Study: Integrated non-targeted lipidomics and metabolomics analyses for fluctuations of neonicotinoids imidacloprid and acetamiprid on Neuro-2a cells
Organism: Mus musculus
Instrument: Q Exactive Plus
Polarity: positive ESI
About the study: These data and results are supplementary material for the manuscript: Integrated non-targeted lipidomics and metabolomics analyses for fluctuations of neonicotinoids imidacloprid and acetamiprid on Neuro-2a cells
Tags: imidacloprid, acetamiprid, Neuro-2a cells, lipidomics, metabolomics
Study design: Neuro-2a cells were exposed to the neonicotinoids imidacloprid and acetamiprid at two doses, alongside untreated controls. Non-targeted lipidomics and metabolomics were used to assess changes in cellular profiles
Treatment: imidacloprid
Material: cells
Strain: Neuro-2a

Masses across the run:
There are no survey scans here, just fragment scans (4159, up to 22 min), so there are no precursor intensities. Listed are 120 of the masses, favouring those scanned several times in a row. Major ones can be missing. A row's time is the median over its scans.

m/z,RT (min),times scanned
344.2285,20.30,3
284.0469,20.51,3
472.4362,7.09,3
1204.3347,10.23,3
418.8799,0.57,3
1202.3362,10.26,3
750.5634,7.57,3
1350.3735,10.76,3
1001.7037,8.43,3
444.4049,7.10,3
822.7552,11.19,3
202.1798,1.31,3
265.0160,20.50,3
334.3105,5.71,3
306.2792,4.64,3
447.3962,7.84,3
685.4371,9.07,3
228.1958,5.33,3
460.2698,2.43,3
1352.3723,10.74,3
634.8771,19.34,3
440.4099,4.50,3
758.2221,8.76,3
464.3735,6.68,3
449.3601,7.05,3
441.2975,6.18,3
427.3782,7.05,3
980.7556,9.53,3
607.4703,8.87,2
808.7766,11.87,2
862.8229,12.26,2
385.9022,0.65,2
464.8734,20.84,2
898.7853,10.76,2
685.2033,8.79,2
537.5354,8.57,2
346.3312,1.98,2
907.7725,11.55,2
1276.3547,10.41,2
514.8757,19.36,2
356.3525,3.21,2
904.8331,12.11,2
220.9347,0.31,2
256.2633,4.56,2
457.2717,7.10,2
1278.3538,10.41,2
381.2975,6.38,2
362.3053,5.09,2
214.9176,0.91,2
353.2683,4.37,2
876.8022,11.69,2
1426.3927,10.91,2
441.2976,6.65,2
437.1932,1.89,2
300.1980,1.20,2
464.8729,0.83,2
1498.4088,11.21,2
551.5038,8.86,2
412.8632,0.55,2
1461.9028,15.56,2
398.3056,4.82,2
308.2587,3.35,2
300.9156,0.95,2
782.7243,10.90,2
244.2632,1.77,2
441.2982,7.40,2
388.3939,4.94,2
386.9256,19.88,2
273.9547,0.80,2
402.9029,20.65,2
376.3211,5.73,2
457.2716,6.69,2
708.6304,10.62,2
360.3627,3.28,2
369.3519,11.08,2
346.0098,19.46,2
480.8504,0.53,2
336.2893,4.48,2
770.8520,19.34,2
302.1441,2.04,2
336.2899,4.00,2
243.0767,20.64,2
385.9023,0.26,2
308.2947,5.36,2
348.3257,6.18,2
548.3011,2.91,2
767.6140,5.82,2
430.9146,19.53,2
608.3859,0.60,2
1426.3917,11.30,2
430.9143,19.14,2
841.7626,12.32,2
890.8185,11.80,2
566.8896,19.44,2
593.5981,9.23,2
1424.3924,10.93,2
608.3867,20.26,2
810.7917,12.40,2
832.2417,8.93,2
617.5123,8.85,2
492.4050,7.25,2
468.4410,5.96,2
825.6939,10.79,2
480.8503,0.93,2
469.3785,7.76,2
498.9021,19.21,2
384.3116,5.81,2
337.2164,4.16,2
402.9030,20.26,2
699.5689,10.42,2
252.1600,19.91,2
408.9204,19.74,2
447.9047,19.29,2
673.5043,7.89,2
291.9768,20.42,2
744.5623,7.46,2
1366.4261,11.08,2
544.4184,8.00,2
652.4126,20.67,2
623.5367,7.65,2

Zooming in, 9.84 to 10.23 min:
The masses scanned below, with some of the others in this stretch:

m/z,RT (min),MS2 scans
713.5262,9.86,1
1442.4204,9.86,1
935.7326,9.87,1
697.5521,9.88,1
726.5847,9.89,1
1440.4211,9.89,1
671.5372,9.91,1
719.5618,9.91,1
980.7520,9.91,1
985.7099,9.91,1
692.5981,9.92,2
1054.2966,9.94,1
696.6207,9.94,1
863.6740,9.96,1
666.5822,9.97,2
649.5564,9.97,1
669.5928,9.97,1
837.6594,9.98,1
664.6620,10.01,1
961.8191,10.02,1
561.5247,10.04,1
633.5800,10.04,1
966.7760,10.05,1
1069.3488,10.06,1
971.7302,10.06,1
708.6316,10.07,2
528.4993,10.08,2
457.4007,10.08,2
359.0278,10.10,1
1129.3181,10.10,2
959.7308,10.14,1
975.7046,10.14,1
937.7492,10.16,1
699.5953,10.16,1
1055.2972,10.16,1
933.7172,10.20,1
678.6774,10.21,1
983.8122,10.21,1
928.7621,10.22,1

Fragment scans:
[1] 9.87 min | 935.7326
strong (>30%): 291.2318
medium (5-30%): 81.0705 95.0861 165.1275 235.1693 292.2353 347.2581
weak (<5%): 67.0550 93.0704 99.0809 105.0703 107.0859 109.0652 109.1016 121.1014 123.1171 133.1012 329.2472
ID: Small ions: 95.0861 C7H11+, 81.0705 C6H9+.

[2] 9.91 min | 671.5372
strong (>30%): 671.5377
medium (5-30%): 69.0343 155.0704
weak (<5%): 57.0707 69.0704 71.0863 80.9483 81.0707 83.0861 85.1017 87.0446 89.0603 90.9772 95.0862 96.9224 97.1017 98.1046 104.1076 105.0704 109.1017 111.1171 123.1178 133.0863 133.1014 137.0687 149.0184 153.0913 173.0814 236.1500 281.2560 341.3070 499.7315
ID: Small ions: 109.1017 C8H13+, 95.0862 C7H11+, 89.0603 C4H9O2+, 71.0863 C5H11+, 69.0343 C4H5O+. Formula candidates: C46H71O3+ 0.10.

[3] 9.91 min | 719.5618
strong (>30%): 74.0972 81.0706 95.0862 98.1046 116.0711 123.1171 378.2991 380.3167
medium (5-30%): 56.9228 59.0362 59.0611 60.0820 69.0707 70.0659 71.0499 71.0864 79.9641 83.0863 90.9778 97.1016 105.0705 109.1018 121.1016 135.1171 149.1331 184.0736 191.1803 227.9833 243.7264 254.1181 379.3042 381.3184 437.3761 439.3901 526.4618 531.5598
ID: Small ions: 116.0711 C5H10NO2+, 109.1018 C8H13+, 95.0862 C7H11+, 81.0706 C6H9+, 74.0972 C4H12N+.

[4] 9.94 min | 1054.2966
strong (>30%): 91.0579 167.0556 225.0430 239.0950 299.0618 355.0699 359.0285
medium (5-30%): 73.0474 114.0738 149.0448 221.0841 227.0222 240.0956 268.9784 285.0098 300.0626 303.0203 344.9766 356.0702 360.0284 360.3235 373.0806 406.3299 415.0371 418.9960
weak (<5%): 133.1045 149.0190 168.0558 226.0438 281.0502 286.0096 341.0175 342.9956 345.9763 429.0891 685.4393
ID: Likely siloxane background ion.

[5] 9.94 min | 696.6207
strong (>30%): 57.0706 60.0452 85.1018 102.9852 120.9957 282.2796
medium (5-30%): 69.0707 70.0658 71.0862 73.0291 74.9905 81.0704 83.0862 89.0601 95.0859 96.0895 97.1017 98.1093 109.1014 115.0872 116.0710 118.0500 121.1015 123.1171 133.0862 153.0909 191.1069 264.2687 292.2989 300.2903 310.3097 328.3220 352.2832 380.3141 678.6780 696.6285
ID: Small ions: 116.0710 C5H10NO2+, 95.0859 C7H11+, 85.1018 C6H13+, 60.0452 C2H6NO+, 57.0706 C4H9+.

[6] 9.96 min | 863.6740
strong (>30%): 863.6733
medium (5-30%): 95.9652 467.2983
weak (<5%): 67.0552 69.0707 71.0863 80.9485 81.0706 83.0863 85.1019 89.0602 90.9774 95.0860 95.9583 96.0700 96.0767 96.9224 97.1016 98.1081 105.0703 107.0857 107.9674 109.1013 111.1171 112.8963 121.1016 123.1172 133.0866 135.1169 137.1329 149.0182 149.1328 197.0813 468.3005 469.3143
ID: Ion formula probably C53H92NaO7+. This ion alone may not settle the call.

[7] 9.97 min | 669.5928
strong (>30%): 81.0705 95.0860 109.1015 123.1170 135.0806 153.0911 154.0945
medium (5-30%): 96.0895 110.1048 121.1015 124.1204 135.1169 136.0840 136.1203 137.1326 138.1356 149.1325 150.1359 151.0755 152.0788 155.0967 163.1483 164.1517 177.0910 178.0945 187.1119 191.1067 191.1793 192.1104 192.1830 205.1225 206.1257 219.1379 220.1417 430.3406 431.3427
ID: Small ions: 149.1325 C11H17+, 135.1169 C10H15+, 109.1015 C8H13+, 95.0860 C7H11+, 81.0705 C6H9+.

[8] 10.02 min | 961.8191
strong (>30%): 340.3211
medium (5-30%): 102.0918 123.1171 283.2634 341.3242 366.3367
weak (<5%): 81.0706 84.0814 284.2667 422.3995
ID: Small ions: 102.0918 C5H12NO+.

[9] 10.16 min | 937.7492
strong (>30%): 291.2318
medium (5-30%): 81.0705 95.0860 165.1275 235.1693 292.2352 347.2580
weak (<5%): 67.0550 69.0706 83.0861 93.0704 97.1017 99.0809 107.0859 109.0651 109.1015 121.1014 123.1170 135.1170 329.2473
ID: Small ions: 95.0860 C7H11+, 81.0705 C6H9+.

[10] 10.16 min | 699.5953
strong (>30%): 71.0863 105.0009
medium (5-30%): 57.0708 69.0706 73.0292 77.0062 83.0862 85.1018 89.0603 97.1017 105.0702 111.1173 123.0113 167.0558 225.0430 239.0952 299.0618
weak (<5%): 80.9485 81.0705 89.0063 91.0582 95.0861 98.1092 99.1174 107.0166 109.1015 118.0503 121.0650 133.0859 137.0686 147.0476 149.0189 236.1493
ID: Ion formula probably C42H83O5S+. A better scan would help confirm this.
Chance of each structure for C42H82O5S [M+H]+:
- octadecyl 3-(3-octadecoxy-3-oxopropyl)sulfinylpropanoate, CCCCCCCCCCCCCCCCCCOC(=O)CCS(=O)CCC(=O)OCCCCCCCCCCCCCCCCCC 0.17
- none of these 0.83

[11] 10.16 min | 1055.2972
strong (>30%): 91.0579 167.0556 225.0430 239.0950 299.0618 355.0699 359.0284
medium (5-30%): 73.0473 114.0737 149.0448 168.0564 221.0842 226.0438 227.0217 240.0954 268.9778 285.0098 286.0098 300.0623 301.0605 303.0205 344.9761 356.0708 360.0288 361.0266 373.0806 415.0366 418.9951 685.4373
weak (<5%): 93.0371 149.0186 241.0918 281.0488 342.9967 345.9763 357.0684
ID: Likely siloxane background ion.

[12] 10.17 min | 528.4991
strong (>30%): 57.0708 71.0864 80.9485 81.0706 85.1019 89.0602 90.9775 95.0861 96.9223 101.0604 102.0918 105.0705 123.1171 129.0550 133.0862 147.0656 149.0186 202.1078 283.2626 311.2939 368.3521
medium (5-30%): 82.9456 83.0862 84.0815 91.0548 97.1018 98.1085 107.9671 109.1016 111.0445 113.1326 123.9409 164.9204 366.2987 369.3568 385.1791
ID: Ion formula probably C32H66NO4+. This ion alone may not settle the call.

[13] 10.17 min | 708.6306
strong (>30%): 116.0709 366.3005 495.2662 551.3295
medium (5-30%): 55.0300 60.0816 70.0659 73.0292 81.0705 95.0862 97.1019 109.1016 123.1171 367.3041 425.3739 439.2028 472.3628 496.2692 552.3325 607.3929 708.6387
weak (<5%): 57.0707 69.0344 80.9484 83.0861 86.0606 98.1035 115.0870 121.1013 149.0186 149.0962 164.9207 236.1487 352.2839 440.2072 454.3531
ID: Small ions: 116.0709 C5H10NO2+, 109.1016 C8H13+, 95.0862 C7H11+, 73.0292 C3H5O2+, 70.0659 C4H8N+.

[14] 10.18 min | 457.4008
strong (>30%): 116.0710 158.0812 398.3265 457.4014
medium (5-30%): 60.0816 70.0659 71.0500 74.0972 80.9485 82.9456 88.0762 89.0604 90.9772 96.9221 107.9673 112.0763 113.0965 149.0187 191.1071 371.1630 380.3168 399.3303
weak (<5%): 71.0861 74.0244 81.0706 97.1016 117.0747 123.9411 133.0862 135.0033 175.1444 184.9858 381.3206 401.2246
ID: Small ions: 116.0710 C5H10NO2+, 112.0763 C6H10NO+, 74.0972 C4H12N+, 70.0659 C4H8N+, 60.0816 C3H10N+. Formula candidates: C26H53N2O4+ 0.30.

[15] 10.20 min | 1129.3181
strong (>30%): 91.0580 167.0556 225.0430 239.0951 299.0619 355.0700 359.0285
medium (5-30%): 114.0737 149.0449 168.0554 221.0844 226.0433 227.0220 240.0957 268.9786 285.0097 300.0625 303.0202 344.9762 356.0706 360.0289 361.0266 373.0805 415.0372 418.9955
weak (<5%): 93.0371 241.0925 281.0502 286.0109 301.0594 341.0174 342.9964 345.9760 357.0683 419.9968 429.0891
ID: Likely siloxane background ion.

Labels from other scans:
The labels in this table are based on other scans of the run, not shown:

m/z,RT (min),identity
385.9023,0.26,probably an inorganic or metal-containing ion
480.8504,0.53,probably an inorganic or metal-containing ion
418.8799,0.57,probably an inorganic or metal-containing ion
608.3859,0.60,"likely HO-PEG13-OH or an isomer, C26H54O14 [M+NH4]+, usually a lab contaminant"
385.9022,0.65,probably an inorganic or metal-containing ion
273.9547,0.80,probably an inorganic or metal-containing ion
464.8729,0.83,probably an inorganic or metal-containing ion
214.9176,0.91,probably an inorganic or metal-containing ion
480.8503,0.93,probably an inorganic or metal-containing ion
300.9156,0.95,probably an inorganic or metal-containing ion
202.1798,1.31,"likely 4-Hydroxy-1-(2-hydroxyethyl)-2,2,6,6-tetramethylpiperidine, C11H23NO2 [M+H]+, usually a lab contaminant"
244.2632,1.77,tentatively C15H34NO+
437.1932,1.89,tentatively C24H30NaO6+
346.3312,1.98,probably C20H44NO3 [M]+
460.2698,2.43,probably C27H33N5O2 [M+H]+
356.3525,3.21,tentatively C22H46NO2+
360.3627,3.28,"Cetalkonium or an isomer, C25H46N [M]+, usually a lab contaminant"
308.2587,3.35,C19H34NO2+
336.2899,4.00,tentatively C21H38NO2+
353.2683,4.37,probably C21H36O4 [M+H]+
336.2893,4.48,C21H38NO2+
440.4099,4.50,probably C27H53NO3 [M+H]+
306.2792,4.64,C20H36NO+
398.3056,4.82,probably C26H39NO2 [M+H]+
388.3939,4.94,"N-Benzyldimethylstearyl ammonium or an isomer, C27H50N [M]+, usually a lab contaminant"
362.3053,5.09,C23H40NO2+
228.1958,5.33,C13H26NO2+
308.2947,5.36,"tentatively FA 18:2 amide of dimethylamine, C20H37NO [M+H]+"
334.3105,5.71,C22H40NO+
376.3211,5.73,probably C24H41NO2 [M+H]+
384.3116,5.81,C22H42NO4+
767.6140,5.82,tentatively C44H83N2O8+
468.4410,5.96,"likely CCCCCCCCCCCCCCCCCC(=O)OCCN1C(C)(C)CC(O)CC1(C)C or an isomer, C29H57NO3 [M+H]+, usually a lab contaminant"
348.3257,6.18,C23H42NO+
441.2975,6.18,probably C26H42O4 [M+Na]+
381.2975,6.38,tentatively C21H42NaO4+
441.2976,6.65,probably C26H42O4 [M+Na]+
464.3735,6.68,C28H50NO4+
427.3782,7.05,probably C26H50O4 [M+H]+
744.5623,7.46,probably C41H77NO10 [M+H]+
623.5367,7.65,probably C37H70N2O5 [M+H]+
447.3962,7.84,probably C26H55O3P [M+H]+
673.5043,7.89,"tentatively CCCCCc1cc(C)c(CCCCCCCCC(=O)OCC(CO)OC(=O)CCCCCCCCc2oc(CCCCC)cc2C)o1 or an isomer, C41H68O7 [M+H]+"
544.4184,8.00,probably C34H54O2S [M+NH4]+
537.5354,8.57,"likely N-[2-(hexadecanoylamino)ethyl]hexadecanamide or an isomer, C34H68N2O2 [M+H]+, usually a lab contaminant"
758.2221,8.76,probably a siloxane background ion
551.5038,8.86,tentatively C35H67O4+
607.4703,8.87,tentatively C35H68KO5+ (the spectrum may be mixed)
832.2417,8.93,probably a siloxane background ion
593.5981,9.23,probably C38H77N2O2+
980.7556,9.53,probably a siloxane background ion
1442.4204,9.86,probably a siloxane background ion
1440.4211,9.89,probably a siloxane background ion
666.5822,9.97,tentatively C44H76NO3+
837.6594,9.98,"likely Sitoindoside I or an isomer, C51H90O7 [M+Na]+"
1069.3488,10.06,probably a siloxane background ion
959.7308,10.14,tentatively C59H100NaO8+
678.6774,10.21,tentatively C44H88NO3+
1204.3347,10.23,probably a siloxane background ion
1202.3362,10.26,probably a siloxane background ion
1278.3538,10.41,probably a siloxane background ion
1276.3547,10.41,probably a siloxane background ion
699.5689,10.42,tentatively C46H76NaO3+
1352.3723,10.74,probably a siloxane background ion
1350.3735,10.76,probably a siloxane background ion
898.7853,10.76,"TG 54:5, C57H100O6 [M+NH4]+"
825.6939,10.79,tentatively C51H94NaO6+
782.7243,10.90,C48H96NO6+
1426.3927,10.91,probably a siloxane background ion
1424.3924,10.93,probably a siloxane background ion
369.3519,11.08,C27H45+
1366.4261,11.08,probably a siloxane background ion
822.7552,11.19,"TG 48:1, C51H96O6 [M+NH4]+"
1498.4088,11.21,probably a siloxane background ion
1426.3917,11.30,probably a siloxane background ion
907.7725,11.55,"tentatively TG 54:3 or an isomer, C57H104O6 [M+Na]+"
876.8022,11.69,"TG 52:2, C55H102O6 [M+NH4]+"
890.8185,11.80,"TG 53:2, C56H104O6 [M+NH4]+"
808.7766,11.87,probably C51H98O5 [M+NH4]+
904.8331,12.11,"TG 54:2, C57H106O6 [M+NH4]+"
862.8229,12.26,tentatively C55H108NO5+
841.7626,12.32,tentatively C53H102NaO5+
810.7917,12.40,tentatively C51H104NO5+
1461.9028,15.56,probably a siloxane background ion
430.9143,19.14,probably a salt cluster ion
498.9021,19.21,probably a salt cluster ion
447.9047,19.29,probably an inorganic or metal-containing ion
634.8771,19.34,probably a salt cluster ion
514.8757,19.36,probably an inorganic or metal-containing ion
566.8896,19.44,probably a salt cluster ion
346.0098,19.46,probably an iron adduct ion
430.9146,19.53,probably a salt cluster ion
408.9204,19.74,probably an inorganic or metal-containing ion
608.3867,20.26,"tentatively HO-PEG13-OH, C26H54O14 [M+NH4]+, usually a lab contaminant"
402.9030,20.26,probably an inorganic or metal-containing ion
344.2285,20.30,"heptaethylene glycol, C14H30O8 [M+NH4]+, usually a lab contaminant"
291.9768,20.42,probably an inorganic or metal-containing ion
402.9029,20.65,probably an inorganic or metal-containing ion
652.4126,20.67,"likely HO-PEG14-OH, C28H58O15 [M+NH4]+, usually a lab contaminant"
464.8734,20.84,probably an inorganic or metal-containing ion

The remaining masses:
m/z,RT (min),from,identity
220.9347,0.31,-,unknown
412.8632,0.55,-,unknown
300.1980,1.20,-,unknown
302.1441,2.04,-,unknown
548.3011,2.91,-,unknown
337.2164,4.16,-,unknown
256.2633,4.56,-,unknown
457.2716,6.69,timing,probably [M+K]+ of the molecule that gives 441.2976 (C26H42O4)
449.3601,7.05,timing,probably [M+Na]+ of the molecule that gives 427.3782 (C26H50O4)
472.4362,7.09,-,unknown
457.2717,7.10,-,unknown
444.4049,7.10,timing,probably [M+NH4]+ of the molecule that gives 427.3782 (C26H50O4)
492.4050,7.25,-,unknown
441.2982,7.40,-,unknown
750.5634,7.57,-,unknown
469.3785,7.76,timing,probably [M+Na]+ of the molecule that gives 447.3962 (C26H55O3P)
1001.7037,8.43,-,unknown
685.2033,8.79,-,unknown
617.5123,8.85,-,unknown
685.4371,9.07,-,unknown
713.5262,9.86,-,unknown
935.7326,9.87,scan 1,unknown
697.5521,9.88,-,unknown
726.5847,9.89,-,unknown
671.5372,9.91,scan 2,unknown
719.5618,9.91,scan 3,unknown
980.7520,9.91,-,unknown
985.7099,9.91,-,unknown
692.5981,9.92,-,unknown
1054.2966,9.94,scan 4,probably a siloxane background ion
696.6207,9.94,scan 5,unknown
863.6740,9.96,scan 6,tentatively C53H92NaO7+
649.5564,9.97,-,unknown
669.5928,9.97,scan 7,unknown
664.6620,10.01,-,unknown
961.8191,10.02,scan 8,unknown
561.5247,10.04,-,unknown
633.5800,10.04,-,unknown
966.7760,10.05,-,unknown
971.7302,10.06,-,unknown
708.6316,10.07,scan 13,unknown
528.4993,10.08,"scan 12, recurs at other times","tentatively C32H66NO4+ (perhaps background, or a peak's tail)"
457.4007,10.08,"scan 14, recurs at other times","unknown (perhaps background, or a peak's tail)"
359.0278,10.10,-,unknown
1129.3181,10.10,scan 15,probably a siloxane background ion
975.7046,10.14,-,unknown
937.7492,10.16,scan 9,unknown
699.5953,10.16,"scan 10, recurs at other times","tentatively C42H83O5S+ (perhaps background, or a peak's tail)"
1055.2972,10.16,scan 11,probably a siloxane background ion
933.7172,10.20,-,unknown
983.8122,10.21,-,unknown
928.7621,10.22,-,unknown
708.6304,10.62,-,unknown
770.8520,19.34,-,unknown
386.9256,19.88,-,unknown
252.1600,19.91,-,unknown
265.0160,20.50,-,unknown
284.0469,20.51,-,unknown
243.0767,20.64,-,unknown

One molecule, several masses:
- At 6.65 min, 2 masses probably come from one molecule, C26H42O4: 441.2976 [M+Na]+ and 457.2716 [M+K]+.
- At 7.05 min, 3 masses probably come from one molecule, C26H50O4: 427.3782 [M+H]+, 449.3601 [M+Na]+ and 444.4049 [M+NH4]+.
- At 7.84 min, 2 masses probably come from one molecule, C26H55O3P: 447.3962 [M+H]+ and 469.3785 [M+Na]+.